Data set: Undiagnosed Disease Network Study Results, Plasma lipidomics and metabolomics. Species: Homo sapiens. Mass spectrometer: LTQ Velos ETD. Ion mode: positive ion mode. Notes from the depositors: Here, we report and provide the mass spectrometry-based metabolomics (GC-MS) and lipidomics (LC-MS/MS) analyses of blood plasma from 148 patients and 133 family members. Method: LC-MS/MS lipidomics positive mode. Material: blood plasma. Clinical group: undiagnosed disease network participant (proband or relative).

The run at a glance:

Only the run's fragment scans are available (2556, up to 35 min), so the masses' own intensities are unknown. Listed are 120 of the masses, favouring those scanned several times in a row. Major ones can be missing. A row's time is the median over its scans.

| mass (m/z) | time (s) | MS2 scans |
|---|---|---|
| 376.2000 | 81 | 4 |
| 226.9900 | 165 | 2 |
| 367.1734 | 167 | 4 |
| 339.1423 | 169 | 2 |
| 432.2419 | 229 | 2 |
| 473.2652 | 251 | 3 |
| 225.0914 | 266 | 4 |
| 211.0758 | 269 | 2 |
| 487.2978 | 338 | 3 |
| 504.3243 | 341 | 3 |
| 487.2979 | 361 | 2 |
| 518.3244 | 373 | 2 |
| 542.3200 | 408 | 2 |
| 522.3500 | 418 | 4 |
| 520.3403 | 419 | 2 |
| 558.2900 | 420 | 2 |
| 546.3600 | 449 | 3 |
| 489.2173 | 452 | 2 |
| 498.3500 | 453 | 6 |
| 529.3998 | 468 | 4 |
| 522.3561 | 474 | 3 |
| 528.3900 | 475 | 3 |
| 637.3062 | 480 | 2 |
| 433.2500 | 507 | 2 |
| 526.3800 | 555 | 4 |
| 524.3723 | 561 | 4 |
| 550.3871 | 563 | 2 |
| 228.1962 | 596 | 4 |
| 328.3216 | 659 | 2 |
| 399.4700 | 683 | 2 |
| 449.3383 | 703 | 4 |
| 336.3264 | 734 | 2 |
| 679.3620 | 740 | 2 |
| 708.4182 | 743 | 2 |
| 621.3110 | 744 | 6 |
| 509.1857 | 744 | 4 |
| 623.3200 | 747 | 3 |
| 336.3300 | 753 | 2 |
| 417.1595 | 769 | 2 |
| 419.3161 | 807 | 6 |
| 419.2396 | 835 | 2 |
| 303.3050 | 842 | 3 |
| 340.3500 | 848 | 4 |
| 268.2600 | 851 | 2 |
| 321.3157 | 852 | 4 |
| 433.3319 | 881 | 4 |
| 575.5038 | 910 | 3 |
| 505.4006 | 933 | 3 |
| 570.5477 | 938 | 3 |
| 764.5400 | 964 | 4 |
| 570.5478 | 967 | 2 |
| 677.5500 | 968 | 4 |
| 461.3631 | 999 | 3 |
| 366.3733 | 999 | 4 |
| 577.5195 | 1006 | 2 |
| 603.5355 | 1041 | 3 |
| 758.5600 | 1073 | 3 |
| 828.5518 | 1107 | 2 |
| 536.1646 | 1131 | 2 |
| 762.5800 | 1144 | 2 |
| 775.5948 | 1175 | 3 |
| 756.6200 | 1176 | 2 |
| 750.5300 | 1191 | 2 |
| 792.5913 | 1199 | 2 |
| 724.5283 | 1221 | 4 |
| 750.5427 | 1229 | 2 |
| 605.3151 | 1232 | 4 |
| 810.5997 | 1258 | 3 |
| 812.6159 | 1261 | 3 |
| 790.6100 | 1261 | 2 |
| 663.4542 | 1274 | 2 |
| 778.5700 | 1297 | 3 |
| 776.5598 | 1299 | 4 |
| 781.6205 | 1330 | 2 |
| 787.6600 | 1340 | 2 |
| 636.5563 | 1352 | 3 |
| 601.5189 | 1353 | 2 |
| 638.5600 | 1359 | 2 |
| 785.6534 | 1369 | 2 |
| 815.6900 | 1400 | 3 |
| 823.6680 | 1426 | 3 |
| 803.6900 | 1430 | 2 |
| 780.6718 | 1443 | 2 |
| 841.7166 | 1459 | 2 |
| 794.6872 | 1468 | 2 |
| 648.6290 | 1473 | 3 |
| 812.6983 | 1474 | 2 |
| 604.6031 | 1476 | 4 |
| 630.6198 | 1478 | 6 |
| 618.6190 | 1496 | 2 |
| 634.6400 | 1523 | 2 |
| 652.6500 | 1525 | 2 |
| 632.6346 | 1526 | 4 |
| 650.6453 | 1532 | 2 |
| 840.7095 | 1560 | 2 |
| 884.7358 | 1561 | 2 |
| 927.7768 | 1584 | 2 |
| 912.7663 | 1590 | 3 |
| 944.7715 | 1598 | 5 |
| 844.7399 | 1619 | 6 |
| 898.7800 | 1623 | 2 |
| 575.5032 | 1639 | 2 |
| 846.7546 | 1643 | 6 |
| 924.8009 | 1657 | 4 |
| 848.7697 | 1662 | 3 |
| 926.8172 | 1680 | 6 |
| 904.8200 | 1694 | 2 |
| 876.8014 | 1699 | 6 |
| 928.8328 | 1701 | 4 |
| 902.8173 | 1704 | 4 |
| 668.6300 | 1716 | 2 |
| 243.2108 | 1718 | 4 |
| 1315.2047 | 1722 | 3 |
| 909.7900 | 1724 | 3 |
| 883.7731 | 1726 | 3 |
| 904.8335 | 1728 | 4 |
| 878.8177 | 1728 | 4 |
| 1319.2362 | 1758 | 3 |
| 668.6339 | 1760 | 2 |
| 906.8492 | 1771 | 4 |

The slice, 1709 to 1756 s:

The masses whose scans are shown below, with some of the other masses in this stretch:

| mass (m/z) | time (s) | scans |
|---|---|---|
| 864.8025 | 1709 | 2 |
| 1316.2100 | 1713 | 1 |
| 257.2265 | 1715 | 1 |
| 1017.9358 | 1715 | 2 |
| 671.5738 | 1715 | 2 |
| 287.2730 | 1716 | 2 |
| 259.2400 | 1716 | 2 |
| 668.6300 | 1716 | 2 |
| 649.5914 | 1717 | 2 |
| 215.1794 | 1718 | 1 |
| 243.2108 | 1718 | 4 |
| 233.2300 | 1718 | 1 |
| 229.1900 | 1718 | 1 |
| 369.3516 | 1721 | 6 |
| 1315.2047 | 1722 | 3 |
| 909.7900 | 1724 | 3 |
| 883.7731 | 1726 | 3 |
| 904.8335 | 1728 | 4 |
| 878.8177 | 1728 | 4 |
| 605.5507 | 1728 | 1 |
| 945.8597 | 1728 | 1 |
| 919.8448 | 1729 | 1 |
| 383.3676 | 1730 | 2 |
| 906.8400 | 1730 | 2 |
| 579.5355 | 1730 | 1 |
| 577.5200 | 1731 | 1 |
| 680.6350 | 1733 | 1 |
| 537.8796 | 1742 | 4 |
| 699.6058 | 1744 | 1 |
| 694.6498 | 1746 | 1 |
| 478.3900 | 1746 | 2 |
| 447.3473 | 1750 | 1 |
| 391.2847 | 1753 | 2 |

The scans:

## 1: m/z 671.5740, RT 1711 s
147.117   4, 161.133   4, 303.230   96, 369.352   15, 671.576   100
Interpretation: Tentative: CE 18:2 (C45H76O2, [M+Na]+). Double-bond position and branching are not determined.
Assigned peaks:
161.133 = C12H17+
303.230 = C18H32NaO2+
369.352 = C27H45+
671.576 = precursor

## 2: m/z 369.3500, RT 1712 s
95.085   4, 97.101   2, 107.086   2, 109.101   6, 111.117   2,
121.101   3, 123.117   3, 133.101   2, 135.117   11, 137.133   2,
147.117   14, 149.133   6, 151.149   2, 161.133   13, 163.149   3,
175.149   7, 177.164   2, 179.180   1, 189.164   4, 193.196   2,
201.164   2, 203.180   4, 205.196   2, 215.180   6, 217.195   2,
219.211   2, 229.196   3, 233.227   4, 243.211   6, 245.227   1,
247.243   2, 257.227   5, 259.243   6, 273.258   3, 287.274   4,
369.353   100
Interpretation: Ion formula C27H45+; adduct and structure open. Confidence 1.00. Likely class: Steroids and steroid derivatives.
Assigned peaks:
95.085 = C7H11+
97.101 = C7H13+
107.086 = C8H11+
109.101 = C8H13+
111.117 = C8H15+
121.101 = C9H13+
123.117 = C9H15+
133.101 = C10H13+
135.117 = C10H15+
137.133 = C10H17+
147.117 = C11H15+
149.133 = C11H17+
151.149 = C11H19+
161.133 = C12H17+
163.149 = C12H19+
175.149 = C13H19+
177.164 = C13H21+
179.180 = C13H23+
189.164 = C14H21+
193.196 = C14H25+
201.164 = C15H21+
203.180 = C15H23+
205.196 = C15H25+
215.180 = C16H23+
217.195 = C16H25+
219.211 = C16H27+
229.196 = C17H25+
233.227 = C17H29+
243.211 = C18H27+
245.227 = C18H29+
247.243 = C18H31+
257.227 = C19H29+
259.243 = C19H31+
273.258 = C20H33+ loss of C7H12
287.274 = C21H35+ loss of C6H10
369.353 = precursor

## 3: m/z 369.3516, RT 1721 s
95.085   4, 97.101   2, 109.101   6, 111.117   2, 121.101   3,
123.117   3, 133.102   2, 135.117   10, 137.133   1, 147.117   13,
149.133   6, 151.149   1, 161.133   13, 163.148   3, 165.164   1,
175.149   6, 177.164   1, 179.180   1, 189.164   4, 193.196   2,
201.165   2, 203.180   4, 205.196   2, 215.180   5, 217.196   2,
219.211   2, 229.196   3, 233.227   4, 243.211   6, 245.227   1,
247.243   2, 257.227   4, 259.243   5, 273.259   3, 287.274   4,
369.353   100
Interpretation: Ion formula C27H45+; adduct and structure open. Confidence 1.00. Likely class: Steroids and steroid derivatives.
Assigned peaks:
95.085 = C7H11+
97.101 = C7H13+
109.101 = C8H13+
111.117 = C8H15+
121.101 = C9H13+
123.117 = C9H15+
133.102 = C10H13+
135.117 = C10H15+
137.133 = C10H17+
147.117 = C11H15+
149.133 = C11H17+
151.149 = C11H19+
161.133 = C12H17+
163.148 = C12H19+
165.164 = C12H21+
175.149 = C13H19+
177.164 = C13H21+
179.180 = C13H23+
189.164 = C14H21+
193.196 = C14H25+
201.165 = C15H21+
203.180 = C15H23+
205.196 = C15H25+
215.180 = C16H23+
217.196 = C16H25+
219.211 = C16H27+
229.196 = C17H25+
233.227 = C17H29+
243.211 = C18H27+
245.227 = C18H29+
247.243 = C18H31+
257.227 = C19H29+
259.243 = C19H31+
273.259 = C20H33+ loss of C7H12
287.274 = C21H35+ loss of C6H10
369.353 = precursor

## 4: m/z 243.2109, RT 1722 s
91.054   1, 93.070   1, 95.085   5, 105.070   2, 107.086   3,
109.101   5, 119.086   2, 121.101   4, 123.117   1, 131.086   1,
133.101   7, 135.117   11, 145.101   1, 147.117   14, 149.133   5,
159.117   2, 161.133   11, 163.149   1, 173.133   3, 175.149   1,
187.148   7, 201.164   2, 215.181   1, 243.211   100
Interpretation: Ion formula C18H27+; adduct and structure open. Confidence 1.00.
Assigned peaks:
91.054 = C7H7+
93.070 = C7H9+
95.085 = C7H11+
105.070 = C8H9+
107.086 = C8H11+
109.101 = C8H13+
119.086 = C9H11+
121.101 = C9H13+
123.117 = C9H15+
131.086 = C10H11+
133.101 = C10H13+
135.117 = C10H15+
145.101 = C11H13+ loss of C7H14
147.117 = C11H15+ loss of C7H12
149.133 = C11H17+ loss of C7H10
159.117 = C12H15+ loss of C6H12
161.133 = C12H17+ loss of C6H10
163.149 = C12H19+ loss of C6H8
173.133 = C13H17+ loss of C5H10
175.149 = C13H19+ loss of C5H8
187.148 = C14H19+ loss of C4H8
201.164 = C15H21+ loss of C3H6
215.181 = C16H23+ loss of C2H4
243.211 = precursor

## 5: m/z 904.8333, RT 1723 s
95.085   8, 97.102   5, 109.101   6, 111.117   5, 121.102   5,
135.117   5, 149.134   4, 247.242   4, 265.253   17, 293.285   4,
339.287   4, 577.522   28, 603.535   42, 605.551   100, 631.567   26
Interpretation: triacylglycerol; TG 54:2; C57H106O6; [M+NH4]+.
Assigned peaks:
95.085 = C7H11+
97.102 = C7H13+
109.101 = C8H13+
111.117 = C8H15+
121.102 = C9H13+
135.117 = C10H15+
149.134 = C11H17+
247.242 = C18H31+
265.253 = C18H33O+
577.522 = C37H69O4+
603.535 = C39H71O4+
605.551 = C39H73O4+
631.567 = C41H75O4+

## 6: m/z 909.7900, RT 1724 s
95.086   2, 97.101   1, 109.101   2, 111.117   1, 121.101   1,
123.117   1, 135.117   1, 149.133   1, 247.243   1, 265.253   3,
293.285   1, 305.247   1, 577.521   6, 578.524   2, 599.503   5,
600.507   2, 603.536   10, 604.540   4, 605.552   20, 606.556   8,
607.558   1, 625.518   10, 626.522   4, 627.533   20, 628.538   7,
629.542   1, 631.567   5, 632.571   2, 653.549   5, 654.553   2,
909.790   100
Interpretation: Appears at about the same time as scan 5, and together they fit one molecule, C57H106O6, as [M+NH4]+ there and [M+Na]+ here. So this ion is probably C57H106NaO6+.
Assigned peaks:
95.086 = C7H11+
97.101 = C7H13+
109.101 = C8H13+
111.117 = C8H15+
121.101 = C9H13+
123.117 = C9H15+
135.117 = C10H15+
247.243 = C18H31+
265.253 = C18H33O+
625.518 = C39H70NaO4+
653.549 = C41H74NaO4+
909.790 = precursor

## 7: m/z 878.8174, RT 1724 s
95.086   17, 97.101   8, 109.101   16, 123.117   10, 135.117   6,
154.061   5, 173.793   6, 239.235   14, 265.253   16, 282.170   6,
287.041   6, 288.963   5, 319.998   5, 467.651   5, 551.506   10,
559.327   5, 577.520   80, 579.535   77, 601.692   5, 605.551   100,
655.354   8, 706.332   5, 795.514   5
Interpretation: Level 3: TG 52:1 | C55H104O6 | [M+NH4]+. Only the total of carbons and double bonds is known.
Assigned peaks:
95.086 = C7H11+
97.101 = C7H13+
109.101 = C8H13+
123.117 = C9H15+
135.117 = C10H15+
265.253 = C18H33O+
282.170 = C15H24NO4+
551.506 = C35H67O4+
577.520 = C37H69O4+
579.535 = C37H71O4+
605.551 = C39H73O4+

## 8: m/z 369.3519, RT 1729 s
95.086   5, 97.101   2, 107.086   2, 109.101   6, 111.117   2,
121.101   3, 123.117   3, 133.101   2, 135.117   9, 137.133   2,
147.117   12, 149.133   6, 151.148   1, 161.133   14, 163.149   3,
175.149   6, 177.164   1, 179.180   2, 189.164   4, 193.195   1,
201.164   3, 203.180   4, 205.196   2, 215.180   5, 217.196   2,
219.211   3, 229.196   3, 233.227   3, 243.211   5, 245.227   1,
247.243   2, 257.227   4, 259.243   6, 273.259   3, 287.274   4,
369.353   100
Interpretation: Ion formula C27H45+; adduct and structure open. Confidence 1.00.
Assigned peaks:
95.086 = C7H11+
97.101 = C7H13+
107.086 = C8H11+
109.101 = C8H13+
111.117 = C8H15+
121.101 = C9H13+
123.117 = C9H15+
133.101 = C10H13+
135.117 = C10H15+
137.133 = C10H17+
147.117 = C11H15+
149.133 = C11H17+
151.148 = C11H19+
161.133 = C12H17+
163.149 = C12H19+
175.149 = C13H19+
177.164 = C13H21+
179.180 = C13H23+
189.164 = C14H21+
193.195 = C14H25+
201.164 = C15H21+
203.180 = C15H23+
205.196 = C15H25+
215.180 = C16H23+
217.196 = C16H25+
219.211 = C16H27+
229.196 = C17H25+
233.227 = C17H29+
243.211 = C18H27+
245.227 = C18H29+
247.243 = C18H31+
257.227 = C19H29+
259.243 = C19H31+
273.259 = C20H33+ loss of C7H12
287.274 = C21H35+ loss of C6H10
369.353 = precursor

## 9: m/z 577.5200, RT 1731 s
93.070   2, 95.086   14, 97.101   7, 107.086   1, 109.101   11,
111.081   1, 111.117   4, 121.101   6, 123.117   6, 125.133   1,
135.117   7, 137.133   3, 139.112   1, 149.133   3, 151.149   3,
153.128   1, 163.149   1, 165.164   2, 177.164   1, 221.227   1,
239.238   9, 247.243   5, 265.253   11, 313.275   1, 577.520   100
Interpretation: Ion formula C37H69O4+; adduct and structure open. Confidence 1.00. Likely class: Glycerolipids.
Assigned peaks:
93.070 = C7H9+
95.086 = C7H11+
97.101 = C7H13+
107.086 = C8H11+
109.101 = C8H13+
111.081 = C7H11O+
111.117 = C8H15+
121.101 = C9H13+
123.117 = C9H15+
125.133 = C9H17+
135.117 = C10H15+
137.133 = C10H17+
139.112 = C9H15O+
149.133 = C11H17+
151.149 = C11H19+
153.128 = C10H17O+
163.149 = C12H19+
165.164 = C12H21+
221.227 = C16H29+
239.238 = C16H31O+
247.243 = C18H31+
265.253 = C18H33O+
313.275 = C19H37O3+
577.520 = precursor

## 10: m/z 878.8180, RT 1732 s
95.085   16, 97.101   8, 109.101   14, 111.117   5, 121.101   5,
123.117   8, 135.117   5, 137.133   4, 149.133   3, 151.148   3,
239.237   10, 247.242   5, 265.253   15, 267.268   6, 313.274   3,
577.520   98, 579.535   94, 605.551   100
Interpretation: Lipid: TG 52:1 (C55H104O6, [M+NH4]+).
Assigned peaks:
95.085 = C7H11+
97.101 = C7H13+
109.101 = C8H13+
111.117 = C8H15+
121.101 = C9H13+
123.117 = C9H15+
135.117 = C10H15+
137.133 = C10H17+
239.237 = C16H31O+
247.242 = C18H31+
265.253 = C18H33O+
267.268 = C18H35O+
577.520 = C37H69O4+
579.535 = C37H71O4+
605.551 = C39H73O4+

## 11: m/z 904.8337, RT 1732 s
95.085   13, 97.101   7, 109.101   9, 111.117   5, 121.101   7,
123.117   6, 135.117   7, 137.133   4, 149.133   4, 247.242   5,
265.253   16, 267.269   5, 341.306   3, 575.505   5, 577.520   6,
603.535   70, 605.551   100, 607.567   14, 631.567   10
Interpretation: Lipid: TG 54:2 (C57H106O6, [M+NH4]+).
Assigned peaks:
95.085 = C7H11+
97.101 = C7H13+
109.101 = C8H13+
111.117 = C8H15+
121.101 = C9H13+
123.117 = C9H15+
135.117 = C10H15+
247.242 = C18H31+
265.253 = C18H33O+
267.269 = C18H35O+
575.505 = C37H67O4+
577.520 = C37H69O4+
603.535 = C39H71O4+
605.551 = C39H73O4+
607.567 = C39H75O4+
631.567 = C41H75O4+

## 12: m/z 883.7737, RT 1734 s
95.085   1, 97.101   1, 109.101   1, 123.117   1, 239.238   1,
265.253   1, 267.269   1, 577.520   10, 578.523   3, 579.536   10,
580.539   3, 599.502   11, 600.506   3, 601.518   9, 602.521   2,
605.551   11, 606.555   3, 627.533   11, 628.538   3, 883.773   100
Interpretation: Comes out with scan 7, and together they fit one molecule, C55H104O6, as [M+NH4]+ there and [M+Na]+ here. So this ion is probably C55H104NaO6+.
Assigned peaks:
95.085 = C7H11+
97.101 = C7H13+
109.101 = C8H13+
123.117 = C9H15+
239.238 = C16H31O+
265.253 = C18H33O+
267.269 = C18H35O+
599.502 = C37H68NaO4+
627.533 = C39H72NaO4+
883.773 = precursor

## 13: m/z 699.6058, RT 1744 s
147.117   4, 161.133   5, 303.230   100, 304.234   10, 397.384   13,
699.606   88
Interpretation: Likely SE 29:1/18:2, CCCCCC=CCC=CCCCCCCCC(=O)OC1CCC2(C)C(=CCC3C2CCC2(C)C(C(C)CCC(CC)C(C)C)CCC32)C1 or a close isomer (C47H80O2, [M+Na]+). Confidence 0.79.
Assigned peaks:
147.117 = C11H15+
161.133 = C12H17+
303.230 = C18H32NaO2+
397.384 = C29H49+
699.606 = precursor

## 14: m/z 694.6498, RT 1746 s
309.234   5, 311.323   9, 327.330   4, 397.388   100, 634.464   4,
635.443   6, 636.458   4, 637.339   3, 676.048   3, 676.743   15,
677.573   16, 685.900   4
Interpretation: Elutes with scan 13, and together they fit one molecule, C47H80O2, as [M+Na]+ there and [M+NH4]+ here. So this ion is probably C47H84NO2+.

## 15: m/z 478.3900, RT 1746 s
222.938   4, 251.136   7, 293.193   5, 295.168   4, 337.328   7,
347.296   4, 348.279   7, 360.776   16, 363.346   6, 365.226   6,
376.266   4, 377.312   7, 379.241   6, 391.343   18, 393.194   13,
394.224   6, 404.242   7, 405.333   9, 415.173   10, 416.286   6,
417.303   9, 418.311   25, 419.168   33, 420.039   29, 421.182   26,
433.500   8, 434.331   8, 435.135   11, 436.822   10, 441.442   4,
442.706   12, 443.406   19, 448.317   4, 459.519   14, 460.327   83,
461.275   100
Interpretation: Tentative composition C29H52NO4+.

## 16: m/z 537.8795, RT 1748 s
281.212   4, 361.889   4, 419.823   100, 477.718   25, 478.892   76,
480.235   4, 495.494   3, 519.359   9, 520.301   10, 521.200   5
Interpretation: Likely inorganic or metal-containing ion. Confidence 0.65.

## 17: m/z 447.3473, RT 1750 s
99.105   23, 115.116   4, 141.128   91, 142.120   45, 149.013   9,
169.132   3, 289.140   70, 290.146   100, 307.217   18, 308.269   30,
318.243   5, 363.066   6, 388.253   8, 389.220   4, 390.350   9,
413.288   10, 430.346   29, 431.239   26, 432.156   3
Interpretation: Tentative composition C28H47O4+. Some main peaks are unassigned, so the spectrum may be mixed.

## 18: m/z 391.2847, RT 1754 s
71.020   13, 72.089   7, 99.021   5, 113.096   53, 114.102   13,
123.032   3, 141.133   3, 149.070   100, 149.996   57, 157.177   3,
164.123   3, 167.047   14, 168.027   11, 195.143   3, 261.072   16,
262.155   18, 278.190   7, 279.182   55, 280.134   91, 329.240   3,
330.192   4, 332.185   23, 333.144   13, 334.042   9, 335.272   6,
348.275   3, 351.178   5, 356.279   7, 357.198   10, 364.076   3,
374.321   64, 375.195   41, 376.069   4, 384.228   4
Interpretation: Tentative composition C24H39O4+. Some main peaks are unassigned, so the spectrum may be mixed.

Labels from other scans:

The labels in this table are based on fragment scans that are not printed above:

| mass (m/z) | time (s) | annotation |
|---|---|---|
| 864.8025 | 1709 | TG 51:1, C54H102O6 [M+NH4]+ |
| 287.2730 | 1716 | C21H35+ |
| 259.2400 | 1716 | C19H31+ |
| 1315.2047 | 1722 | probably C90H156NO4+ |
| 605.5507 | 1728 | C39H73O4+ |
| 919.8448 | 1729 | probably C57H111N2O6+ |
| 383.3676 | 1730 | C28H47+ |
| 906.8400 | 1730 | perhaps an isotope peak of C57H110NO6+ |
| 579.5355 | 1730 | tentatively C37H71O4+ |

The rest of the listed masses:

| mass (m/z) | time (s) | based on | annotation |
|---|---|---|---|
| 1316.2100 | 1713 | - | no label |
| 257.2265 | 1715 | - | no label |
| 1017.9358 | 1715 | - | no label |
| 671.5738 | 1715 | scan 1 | tentatively CE 18:2 or an isomer, C45H76O2 [M+Na]+ |
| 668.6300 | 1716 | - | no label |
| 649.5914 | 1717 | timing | probably [M+H]+ of the molecule that gives 671.5738 (tentatively CE 18:2 or an isomer) |
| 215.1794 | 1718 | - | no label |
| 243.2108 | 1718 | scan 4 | C18H27+ |
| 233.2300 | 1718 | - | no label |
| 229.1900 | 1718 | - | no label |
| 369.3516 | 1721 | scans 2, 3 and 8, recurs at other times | C27H45+ (perhaps background, or a peak's tail) |
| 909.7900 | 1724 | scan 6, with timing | probably [M+Na]+ of the molecule that gives 904.8335 (TG 54:2) |
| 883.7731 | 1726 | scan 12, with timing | probably [M+Na]+ of the molecule that gives 878.8177 (TG 52:1) |
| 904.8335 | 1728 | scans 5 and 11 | TG 54:2, C57H106O6 [M+NH4]+ |
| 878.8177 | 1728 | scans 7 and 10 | TG 52:1, C55H104O6 [M+NH4]+ |
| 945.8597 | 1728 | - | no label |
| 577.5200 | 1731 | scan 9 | C37H69O4+ |
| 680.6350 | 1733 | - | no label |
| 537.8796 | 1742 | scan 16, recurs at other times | probably an inorganic or metal-containing ion (perhaps background, or a peak's tail) |
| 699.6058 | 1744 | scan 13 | likely SE 29:1/18:2 or an isomer, C47H80O2 [M+Na]+ |
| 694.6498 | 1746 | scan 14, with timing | probably [M+NH4]+ of the molecule that gives 699.6058 (likely SE 29:1/18:2 or an isomer) |
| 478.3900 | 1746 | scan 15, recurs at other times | tentatively C29H52NO4+ (perhaps background, or a peak's tail) |
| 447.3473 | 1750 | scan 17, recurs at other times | tentatively C28H47O4+ (the spectrum may be mixed) (perhaps background, or a peak's tail) |
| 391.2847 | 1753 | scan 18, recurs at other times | tentatively C24H39O4+ (the spectrum may be mixed) (perhaps background, or a peak's tail) |

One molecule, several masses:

- At 1715 s, 2 masses probably come from one molecule, tentatively CE 18:2 or an isomer (C45H76O2): 671.5738 [M+Na]+ and 649.5914 [M+H]+.
- At 1728 s, 2 masses probably come from one molecule, TG 54:2 (C57H106O6): 904.8335 [M+NH4]+ and 909.7900 [M+Na]+.
- At 1728 s, 2 masses probably come from one molecule, TG 52:1 (C55H104O6): 878.8177 [M+NH4]+ and 883.7731 [M+Na]+.
- At 1744 s, 2 masses probably come from one molecule, likely SE 29:1/18:2 or an isomer (C47H80O2): 699.6058 [M+Na]+ and 694.6498 [M+NH4]+.